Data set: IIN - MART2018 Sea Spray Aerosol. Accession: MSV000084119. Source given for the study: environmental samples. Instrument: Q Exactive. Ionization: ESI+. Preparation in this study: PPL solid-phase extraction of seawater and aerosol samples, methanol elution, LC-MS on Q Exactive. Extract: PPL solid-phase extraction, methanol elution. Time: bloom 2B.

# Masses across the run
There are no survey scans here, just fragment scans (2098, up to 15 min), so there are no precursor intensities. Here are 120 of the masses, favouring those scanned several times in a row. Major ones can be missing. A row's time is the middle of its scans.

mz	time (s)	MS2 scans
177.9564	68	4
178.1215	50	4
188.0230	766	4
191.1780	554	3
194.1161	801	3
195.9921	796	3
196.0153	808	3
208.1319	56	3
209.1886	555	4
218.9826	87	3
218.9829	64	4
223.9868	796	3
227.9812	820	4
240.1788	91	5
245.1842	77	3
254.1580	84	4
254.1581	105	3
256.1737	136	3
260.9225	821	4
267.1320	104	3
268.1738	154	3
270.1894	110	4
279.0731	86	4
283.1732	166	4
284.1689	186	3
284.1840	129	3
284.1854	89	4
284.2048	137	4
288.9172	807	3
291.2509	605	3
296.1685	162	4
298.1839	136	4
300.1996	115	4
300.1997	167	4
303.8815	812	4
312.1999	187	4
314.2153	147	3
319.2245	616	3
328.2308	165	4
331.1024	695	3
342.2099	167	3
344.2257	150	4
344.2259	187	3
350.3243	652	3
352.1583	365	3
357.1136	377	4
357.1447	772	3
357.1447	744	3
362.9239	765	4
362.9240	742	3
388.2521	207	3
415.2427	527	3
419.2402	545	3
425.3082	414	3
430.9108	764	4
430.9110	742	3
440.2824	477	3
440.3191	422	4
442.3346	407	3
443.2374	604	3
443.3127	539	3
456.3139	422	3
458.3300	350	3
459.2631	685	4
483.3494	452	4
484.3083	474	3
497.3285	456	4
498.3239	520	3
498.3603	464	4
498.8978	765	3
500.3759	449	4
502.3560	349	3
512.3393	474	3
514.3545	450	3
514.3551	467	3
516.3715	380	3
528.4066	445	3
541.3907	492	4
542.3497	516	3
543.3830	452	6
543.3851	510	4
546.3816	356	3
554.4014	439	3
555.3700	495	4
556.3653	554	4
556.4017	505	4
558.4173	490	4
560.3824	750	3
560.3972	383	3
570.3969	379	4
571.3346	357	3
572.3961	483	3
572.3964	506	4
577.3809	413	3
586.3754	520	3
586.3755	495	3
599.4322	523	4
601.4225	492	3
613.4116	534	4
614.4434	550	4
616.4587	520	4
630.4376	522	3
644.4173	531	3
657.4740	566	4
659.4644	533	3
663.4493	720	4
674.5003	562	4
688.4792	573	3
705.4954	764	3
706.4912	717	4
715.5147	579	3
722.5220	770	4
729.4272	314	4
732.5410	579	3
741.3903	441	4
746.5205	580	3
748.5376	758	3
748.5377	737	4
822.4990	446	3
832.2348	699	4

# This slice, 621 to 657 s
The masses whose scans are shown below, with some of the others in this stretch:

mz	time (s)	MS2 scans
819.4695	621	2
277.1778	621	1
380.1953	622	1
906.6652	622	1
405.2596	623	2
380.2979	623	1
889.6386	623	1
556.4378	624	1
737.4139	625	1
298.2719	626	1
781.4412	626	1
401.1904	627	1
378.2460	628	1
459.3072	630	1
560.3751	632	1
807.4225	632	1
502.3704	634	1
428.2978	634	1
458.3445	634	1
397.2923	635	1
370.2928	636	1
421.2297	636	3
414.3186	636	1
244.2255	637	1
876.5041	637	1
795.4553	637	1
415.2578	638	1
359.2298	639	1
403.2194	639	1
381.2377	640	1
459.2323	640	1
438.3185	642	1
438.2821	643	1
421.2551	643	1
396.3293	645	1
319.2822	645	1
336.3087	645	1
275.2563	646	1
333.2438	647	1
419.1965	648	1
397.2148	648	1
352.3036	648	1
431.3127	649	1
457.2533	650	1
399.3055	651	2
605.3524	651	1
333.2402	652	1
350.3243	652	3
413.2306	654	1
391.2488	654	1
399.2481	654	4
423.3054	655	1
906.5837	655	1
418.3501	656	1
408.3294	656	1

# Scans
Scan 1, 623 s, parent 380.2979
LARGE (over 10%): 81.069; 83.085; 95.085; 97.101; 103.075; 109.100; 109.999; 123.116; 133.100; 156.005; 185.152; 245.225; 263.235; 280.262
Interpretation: Assigned product ions: 185.152 C11H21O2+, 103.075 C5H11O2+. Ion formula C19H42NO6+; adduct and structure open. Estimated probability 0.99.

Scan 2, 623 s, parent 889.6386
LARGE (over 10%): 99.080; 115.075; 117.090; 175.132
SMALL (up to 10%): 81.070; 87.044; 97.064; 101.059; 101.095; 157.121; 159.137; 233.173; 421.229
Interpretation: Fragments: 175.132 C9H19O3+, 117.090 C6H13O2+, 115.075 C6H11O2+. [M+H]+ of C45H92O16, probably CC(O)COC(C)COC(C)COC(C)COC(C)COC(C)COC(C)COC(C)COC(C)COC(C)COC(C)COC(C)COC(C)COC(C)COC(C)CO. Estimated probability 0.73. Likely class: Organooxygen compounds.
Ranked candidates for C45H92O16 [M+H]+:
  CC(O)COC(C)COC(C)COC(C)COC(C)COC(C)COC(C)COC(C)COC(C)COC(C)COC(C)COC(C)COC(C)COC(C)COC(C)CO 0.73
  not listed 0.27

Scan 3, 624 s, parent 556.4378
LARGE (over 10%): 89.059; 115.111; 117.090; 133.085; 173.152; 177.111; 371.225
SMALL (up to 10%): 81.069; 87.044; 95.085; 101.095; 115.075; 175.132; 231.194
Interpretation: Peaks explained: 173.152 C10H21O2+, 133.085 C6H13O3+, 89.059 C4H9O2+. Likely formula C28H58O9 ([M+NH4]+, ion C28H62NO9+). Estimated probability 1.00. Likely class: Organooxygen compounds.

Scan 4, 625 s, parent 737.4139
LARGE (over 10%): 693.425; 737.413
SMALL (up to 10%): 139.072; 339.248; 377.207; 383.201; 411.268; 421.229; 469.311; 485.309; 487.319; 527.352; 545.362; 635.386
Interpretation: Losses from the precursor: CO2 to 693.425. Formula: undetermined. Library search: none.

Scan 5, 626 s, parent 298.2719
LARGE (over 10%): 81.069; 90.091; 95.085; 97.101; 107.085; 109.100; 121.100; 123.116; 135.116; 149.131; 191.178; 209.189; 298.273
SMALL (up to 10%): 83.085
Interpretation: Assigned product ions: 209.189 C14H25O+, 109.100 C8H13+, 95.085 C7H11+, 90.091 C4H12NO+. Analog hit: FA 14:1 amide of valine | [M+H]+ | delta -27.9949 | -CO. (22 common, 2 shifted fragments) Formula C18H35NO2, [M+H]+. Treat the relationship as a lead only.

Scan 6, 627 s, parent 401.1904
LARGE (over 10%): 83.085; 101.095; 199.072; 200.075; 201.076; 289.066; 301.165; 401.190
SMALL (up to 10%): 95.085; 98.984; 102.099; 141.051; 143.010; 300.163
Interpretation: Assigned ions: 289.066 C13H14NaO6+, 199.072 C11H12NaO2+, 143.010 C7H4NaO2+, 141.051 C5H10NaO3+, 101.095 C6H13O+, 83.085 C6H11+. Best ion formula, uncertain: C21H30NaO6+. Estimated probability 0.85.
Ranked candidates for C21H30O6 [M+Na]+:
  CCCCCCCCCC(=CC1=C(C)C(=O)C(OC)=C(OC)C1=O)C(=O)O 0.24
  not listed 0.76

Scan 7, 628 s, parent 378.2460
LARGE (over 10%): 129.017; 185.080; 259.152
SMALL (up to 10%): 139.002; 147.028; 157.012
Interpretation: Fragment formulas: 259.152 C13H23O5+, 185.080 C9H13O4+, 157.012 C6H5O5+, 129.017 C5H5O4+. C18H32O7, seen as [M+NH4]+. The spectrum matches Tributyl citrate, CCCCOC(=O)CC(O)(CC(=O)OCCCC)C(=O)OCCCC (MSI level 2). Isomers are not excluded.

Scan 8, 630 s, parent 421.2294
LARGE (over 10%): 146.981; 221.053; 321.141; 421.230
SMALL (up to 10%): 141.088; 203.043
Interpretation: Fragments: 321.141 C12H27NaO6P+, 221.053 C6H15NaO5P+, 203.043 C6H13NaO4P+, 146.981 C2H5NaO4P+, 141.088 C6H14NaO2+. Ion formula C18H39NaO7P+; adduct and structure open. Estimated probability 1.00. Likely class: Organic phosphoric acids and derivatives.

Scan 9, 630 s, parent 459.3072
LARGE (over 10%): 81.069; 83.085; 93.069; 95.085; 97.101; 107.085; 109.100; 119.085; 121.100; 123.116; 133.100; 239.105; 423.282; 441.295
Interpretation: Fragment formulas: 123.116 C9H15+, 95.085 C7H11+, 83.085 C6H11+, 81.069 C6H9+. Ion formula C28H43O5+; adduct and structure open. Estimated probability 0.98.

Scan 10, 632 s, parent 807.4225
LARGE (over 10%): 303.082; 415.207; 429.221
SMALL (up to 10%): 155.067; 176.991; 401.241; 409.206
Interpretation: Fragments: 429.221 C23H34NaO6+, 415.207 C22H32NaO6+, 303.082 C14H16NaO6+. Ion formula C44H64NaO12+; adduct and structure open. Estimated probability 0.94.

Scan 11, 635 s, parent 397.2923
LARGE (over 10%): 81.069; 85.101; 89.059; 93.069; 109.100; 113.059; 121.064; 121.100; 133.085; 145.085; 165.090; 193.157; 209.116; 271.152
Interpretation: Likely formula C23H40O5 ([M+H]+, ion C23H41O5+). Estimated probability 0.87.
Ranked candidates for C23H40O5 [M+H]+:
  nonoxynol 4, CCCCCCCCCc1ccc(OCCOCCOCCOCCO)cc1 0.22
  not listed 0.78

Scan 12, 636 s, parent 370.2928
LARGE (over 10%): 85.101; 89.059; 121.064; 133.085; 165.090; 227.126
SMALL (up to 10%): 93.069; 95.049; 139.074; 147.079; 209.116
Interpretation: Assigned ions: 227.126 C12H19O4+, 121.064 C8H9O+. Likely formula C21H36O4 ([M+NH4]+, ion C21H40NO4+). Estimated probability 0.99. Likely class: Phenol ethers.
Ranked candidates for C21H36O4 [M+NH4]+:
  CCCCCCC(C)(C)c1ccc(OCCOCCOCCO)cc1 0.29
  not listed 0.71

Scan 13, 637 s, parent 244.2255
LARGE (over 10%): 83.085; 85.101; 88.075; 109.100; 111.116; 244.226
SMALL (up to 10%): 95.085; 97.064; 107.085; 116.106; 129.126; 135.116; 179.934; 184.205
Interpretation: Peaks explained: 129.126 C8H17O+, 111.116 C8H15+, 109.100 C8H13+, 88.075 C4H10NO+, 85.101 C6H13+, 83.085 C6H11+. Ion formula C14H30NO2+; adduct and structure open. Estimated probability 0.98.

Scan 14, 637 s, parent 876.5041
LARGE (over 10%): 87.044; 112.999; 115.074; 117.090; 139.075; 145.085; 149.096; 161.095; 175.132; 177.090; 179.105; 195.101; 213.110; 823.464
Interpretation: Assigned ions: 145.085 C7H13O3+, 87.044 C4H7O2+. Likely formula C47H70O14 ([M+NH4]+, ion C47H74NO14+). Estimated probability 0.97.

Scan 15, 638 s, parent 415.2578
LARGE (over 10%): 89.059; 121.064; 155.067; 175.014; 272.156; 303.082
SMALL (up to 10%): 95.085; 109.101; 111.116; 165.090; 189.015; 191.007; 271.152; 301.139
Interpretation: Small ions: 165.090 C10H13O2+, 121.064 C8H9O+, 111.116 C8H15+, 109.101 C8H13+, 89.059 C4H9O2+. Formula: undetermined. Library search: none.

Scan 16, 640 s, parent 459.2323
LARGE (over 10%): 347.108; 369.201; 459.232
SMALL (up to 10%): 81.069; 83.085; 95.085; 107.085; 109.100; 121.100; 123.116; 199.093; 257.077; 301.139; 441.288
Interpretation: Peaks explained: 369.201 C21H30NaO4+, 347.108 C16H20NaO7+, 83.085 C6H11+. Best ion formula, uncertain: C24H36NaO7+. Estimated probability 0.82.

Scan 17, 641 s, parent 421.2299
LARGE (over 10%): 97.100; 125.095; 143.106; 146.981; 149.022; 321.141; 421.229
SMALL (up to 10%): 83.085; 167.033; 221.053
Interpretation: Assigned ions: 321.141 C12H27NaO6P+, 146.981 C2H5NaO4P+, 143.106 C8H15O2+, 125.095 C8H13O+, 97.100 C7H13+, 83.085 C6H11+. Likely formula C18H39O7P ([M+Na]+, ion C18H39NaO7P+). Estimated probability 0.93. Likely class: Organic phosphoric acids and derivatives.
Ranked candidates for C18H39O7P [M+Na]+:
  Tri(butoxyethyl)phosphate, CCCCOCCOP(=O)(OCCOCCCC)OCCOCCCC 0.36
  tris[2-(2-methylpropoxy)ethyl] phosphate, CC(C)COCCOP(=O)(OCCOCC(C)C)OCCOCC(C)C 0.07
  not listed 0.57

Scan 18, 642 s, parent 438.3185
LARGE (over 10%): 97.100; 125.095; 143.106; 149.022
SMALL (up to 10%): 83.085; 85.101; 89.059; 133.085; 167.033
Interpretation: Fragment formulas: 149.022 C8H5O3+, 143.106 C8H15O2+. Ion formula C25H44NO5+; adduct and structure open. Estimated probability 0.94.

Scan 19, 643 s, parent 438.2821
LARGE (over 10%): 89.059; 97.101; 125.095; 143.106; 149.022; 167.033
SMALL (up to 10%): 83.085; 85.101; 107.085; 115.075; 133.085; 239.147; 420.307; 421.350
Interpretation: Fragment formulas: 149.022 C8H5O3+, 143.106 C8H15O2+, 125.095 C8H13O+, 97.101 C7H13+. Ion formula C24H40NO6+; adduct and structure open. Estimated probability 0.95. Likely class: Benzene and substituted derivatives.

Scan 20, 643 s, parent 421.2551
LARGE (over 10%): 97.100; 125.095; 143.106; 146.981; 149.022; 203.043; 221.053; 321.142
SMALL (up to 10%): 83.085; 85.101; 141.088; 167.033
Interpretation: Assigned ions: 149.022 C8H5O3+, 143.106 C8H15O2+, 125.095 C8H13O+. Likely formula C24H36O6 ([M+H]+, ion C24H37O6+).

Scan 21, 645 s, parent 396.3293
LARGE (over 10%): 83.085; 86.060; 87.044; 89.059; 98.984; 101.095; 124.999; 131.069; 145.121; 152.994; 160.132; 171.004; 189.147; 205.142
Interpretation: Best ion formula, uncertain: C20H46NO6+. The call may need more than this one scan. Estimated probability 0.60.

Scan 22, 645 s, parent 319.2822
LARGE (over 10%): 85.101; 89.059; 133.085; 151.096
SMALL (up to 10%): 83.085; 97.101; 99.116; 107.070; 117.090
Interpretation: Peaks explained: 151.096 C6H15O4+, 85.101 C6H13+. Ion formula C18H39O4+; adduct and structure open. Estimated probability 1.00. Likely class: Organooxygen compounds.

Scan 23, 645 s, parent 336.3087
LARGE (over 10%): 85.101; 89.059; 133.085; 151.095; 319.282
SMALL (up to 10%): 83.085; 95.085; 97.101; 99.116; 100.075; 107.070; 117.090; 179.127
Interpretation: Losses from the precursor: NH3 to 319.282. Fragments: 151.095 C6H15O4+, 85.101 C6H13+. [M+NH4]+ of C18H38O4; probably Triethylene Glycol Monododecyl Ether, CCCCCCCCCCCCOCCOCCOCCO or a near isomer. Estimated probability 0.72. Likely class: Organooxygen compounds.

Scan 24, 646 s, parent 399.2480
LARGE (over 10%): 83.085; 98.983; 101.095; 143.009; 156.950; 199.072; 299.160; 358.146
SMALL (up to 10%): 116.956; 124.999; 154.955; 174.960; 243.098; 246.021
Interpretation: Assigned ions: 299.160 C12H28O6P+, 199.072 C6H16O5P+, 101.095 C6H13O+, 83.085 C6H11+. Tentative: Tri(butoxyethyl)phosphate (C18H39O7P, [M+H]+), CCCCOCCOP(=O)(OCCOCCCC)OCCOCCCC, or a close isomer. Compound class: Organic acids and derivatives > Organic phosphoric acids and derivatives.

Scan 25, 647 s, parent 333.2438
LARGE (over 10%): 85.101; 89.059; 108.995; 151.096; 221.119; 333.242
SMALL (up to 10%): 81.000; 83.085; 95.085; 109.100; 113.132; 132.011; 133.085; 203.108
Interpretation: Fragments: 221.119 C10H21O3S+, 108.995 C2H5O3S+, 85.101 C6H13+. C18H37O3S+ fits the precursor's mass; [M+H]+ of C18H36O3S. Structure not assigned.

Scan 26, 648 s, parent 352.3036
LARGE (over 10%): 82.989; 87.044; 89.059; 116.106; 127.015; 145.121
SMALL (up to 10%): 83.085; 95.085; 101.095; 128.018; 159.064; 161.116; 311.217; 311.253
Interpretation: Small ions: 145.121 C8H17O2+, 116.106 C6H14NO+, 101.095 C6H13O+, 89.059 C4H9O2+, 87.044 C4H7O2+. Formula: undetermined. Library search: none.

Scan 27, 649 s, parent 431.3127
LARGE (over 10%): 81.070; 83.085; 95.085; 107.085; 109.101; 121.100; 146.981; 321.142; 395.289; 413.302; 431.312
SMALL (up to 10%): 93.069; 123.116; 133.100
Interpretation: Fragments: 413.302 C27H41O3+, 109.101 C8H13+, 83.085 C6H11+. Ion formula C27H43O4+; adduct and structure open. Estimated probability 0.99.

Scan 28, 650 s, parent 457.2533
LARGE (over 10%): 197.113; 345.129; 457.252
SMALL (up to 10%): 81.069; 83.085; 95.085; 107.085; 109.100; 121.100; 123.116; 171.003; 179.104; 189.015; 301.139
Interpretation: Assigned product ions: 345.129 C17H22NaO6+, 301.139 C16H22NaO4+, 197.113 C9H18NaO3+. Likely formula C25H38O6 ([M+Na]+, ion C25H38NaO6+). Estimated probability 0.94. Likely class: Benzene and substituted derivatives.

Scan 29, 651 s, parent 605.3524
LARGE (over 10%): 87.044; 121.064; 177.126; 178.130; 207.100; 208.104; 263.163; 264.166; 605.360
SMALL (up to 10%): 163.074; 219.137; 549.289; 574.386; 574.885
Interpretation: Losses from the precursor: C4H8 to 549.289. Small ions: 121.064 C8H9O+, 87.044 C4H7O2+. Formula: undetermined. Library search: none.

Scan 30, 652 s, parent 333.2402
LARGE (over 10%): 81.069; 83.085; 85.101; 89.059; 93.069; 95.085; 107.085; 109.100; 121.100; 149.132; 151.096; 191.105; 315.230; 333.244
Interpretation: Peaks explained: 315.230 C21H31O2+, 149.132 C11H17+. Ion formula C21H33O3+; adduct and structure open. Estimated probability 0.99.

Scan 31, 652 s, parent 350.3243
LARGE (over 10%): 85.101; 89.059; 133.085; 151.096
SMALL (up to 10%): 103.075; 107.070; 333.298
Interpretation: [M+NH4]+ of C19H40O4; a weak lead is 2-[2-(2-tridecoxyethoxy)ethoxy]ethanol, CCCCCCCCCCCCCOCCOCCOCCO or something close to it. Estimated probability 0.56. Likely class: Organooxygen compounds.

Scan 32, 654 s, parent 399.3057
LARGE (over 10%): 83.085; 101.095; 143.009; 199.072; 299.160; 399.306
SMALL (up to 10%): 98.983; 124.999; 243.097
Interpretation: Best ion formula, uncertain: C21H44NaO5+. Another ion of the same compound would help confirm this.

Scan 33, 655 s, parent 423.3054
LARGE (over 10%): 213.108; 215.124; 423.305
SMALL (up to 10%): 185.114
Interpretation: Likely formula C23H44O5 ([M+Na]+, ion C23H44NaO5+). Another ion of the same compound would help confirm this. Estimated probability 0.72.

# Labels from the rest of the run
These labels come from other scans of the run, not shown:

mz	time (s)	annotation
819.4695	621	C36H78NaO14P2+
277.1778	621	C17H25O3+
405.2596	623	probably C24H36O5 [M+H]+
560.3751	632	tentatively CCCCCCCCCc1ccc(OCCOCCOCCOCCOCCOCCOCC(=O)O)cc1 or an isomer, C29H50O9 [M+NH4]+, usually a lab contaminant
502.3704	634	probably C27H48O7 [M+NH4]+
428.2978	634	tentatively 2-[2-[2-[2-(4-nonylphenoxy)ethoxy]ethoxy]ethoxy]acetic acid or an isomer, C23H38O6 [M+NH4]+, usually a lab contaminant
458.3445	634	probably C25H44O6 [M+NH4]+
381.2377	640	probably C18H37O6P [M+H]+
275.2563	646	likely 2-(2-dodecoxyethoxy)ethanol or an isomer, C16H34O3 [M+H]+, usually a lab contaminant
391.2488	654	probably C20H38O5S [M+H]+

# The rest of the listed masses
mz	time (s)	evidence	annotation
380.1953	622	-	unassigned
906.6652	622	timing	probably [M+NH4]+ of the molecule that gives 889.6386 (C45H92O16), usually a lab contaminant
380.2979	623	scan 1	C19H42NO6+
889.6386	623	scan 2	likely CC(O)COC(C)COC(C)COC(C)COC(C)COC(C)COC(C)COC(C)COC(C)COC(C)COC(C)COC(C)COC(C)COC(C)COC(C)CO, C45H92O16 [M+H]+, usually a lab contaminant
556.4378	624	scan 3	probably C28H58O9 [M+NH4]+
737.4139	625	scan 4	unassigned
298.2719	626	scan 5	probably C18H35NO2 [M+H]+
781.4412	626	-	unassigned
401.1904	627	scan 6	tentatively C21H30NaO6+
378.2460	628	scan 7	putatively Tributyl citrate, C18H32O7 [M+NH4]+, usually a lab contaminant
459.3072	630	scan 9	C28H43O5+
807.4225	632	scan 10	C44H64NaO12+
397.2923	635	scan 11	probably C23H40O5 [M+H]+
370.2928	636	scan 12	probably C21H36O4 [M+NH4]+
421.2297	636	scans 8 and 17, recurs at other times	probably C18H39O7P [M+Na]+ (perhaps background, or a peak's tail)
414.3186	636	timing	probably [M+NH4]+ of the molecule that gives 397.2923 (C23H40O5)
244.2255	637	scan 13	C14H30NO2+
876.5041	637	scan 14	probably C47H70O14 [M+NH4]+
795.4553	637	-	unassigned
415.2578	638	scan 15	unassigned
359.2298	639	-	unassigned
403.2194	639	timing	probably [M+Na]+ of the molecule that gives 381.2377 (C18H37O6P)
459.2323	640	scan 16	tentatively C24H36NaO7+
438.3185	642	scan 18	C25H44NO5+
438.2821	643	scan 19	C24H40NO6+
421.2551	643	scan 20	probably C24H36O6 [M+H]+
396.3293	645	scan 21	tentatively C20H46NO6+
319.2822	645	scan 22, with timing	probably [M+H]+ of the molecule that gives 336.3087 (likely Triethylene Glycol Monododecyl Ether or an isomer), usually a lab contaminant
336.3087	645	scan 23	likely Triethylene Glycol Monododecyl Ether or an isomer, C18H38O4 [M+NH4]+, usually a lab contaminant
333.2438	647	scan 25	probably C18H36O3S [M+H]+
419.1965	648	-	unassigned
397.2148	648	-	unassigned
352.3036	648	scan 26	unassigned
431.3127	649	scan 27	C27H43O4+
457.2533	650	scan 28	probably C25H38O6 [M+Na]+
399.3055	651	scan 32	tentatively C21H44NaO5+
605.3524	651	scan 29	unassigned
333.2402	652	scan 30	C21H33O3+
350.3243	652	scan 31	tentatively 2-[2-(2-tridecoxyethoxy)ethoxy]ethanol or an isomer, C19H40O4 [M+NH4]+, usually a lab contaminant
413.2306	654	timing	probably [M+Na]+ of the molecule that gives 391.2488 (C20H38O5S)
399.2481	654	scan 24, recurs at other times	tentatively Tri(butoxyethyl)phosphate or an isomer, C18H39O7P [M+H]+, usually a lab contaminant (perhaps background, or a peak's tail)
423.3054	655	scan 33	probably C23H44O5 [M+Na]+
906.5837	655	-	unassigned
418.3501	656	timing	probably [M+NH4]+ of the molecule that gives 423.3054 (C23H44O5)
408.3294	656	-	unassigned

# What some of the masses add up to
- At 623 s, 2 masses probably come from one molecule, likely CC(O)COC(C)COC(C)COC(C)COC(C)COC(C)COC(C)COC(C)COC(C)COC(C)COC(C)COC(C)COC(C)COC(C)COC(C)CO (C45H92O16), usually a lab contaminant: 889.6386 [M+H]+ and 906.6652 [M+NH4]+.
- At 635 s, 2 masses probably come from one molecule, C23H40O5: 397.2923 [M+H]+ and 414.3186 [M+NH4]+.
- At 640 s, 2 masses probably come from one molecule, C18H37O6P: 381.2377 [M+H]+ and 403.2194 [M+Na]+.
- At 645 s, 2 masses probably come from one molecule, likely Triethylene Glycol Monododecyl Ether or an isomer (C18H38O4), usually a lab contaminant: 336.3087 [M+NH4]+ and 319.2822 [M+H]+.
- At 654 s, 2 masses probably come from one molecule, C20H38O5S: 391.2488 [M+H]+ and 413.2306 [M+Na]+.
- At 655 s, 2 masses probably come from one molecule, C23H44O5: 423.3054 [M+Na]+ and 418.3501 [M+NH4]+.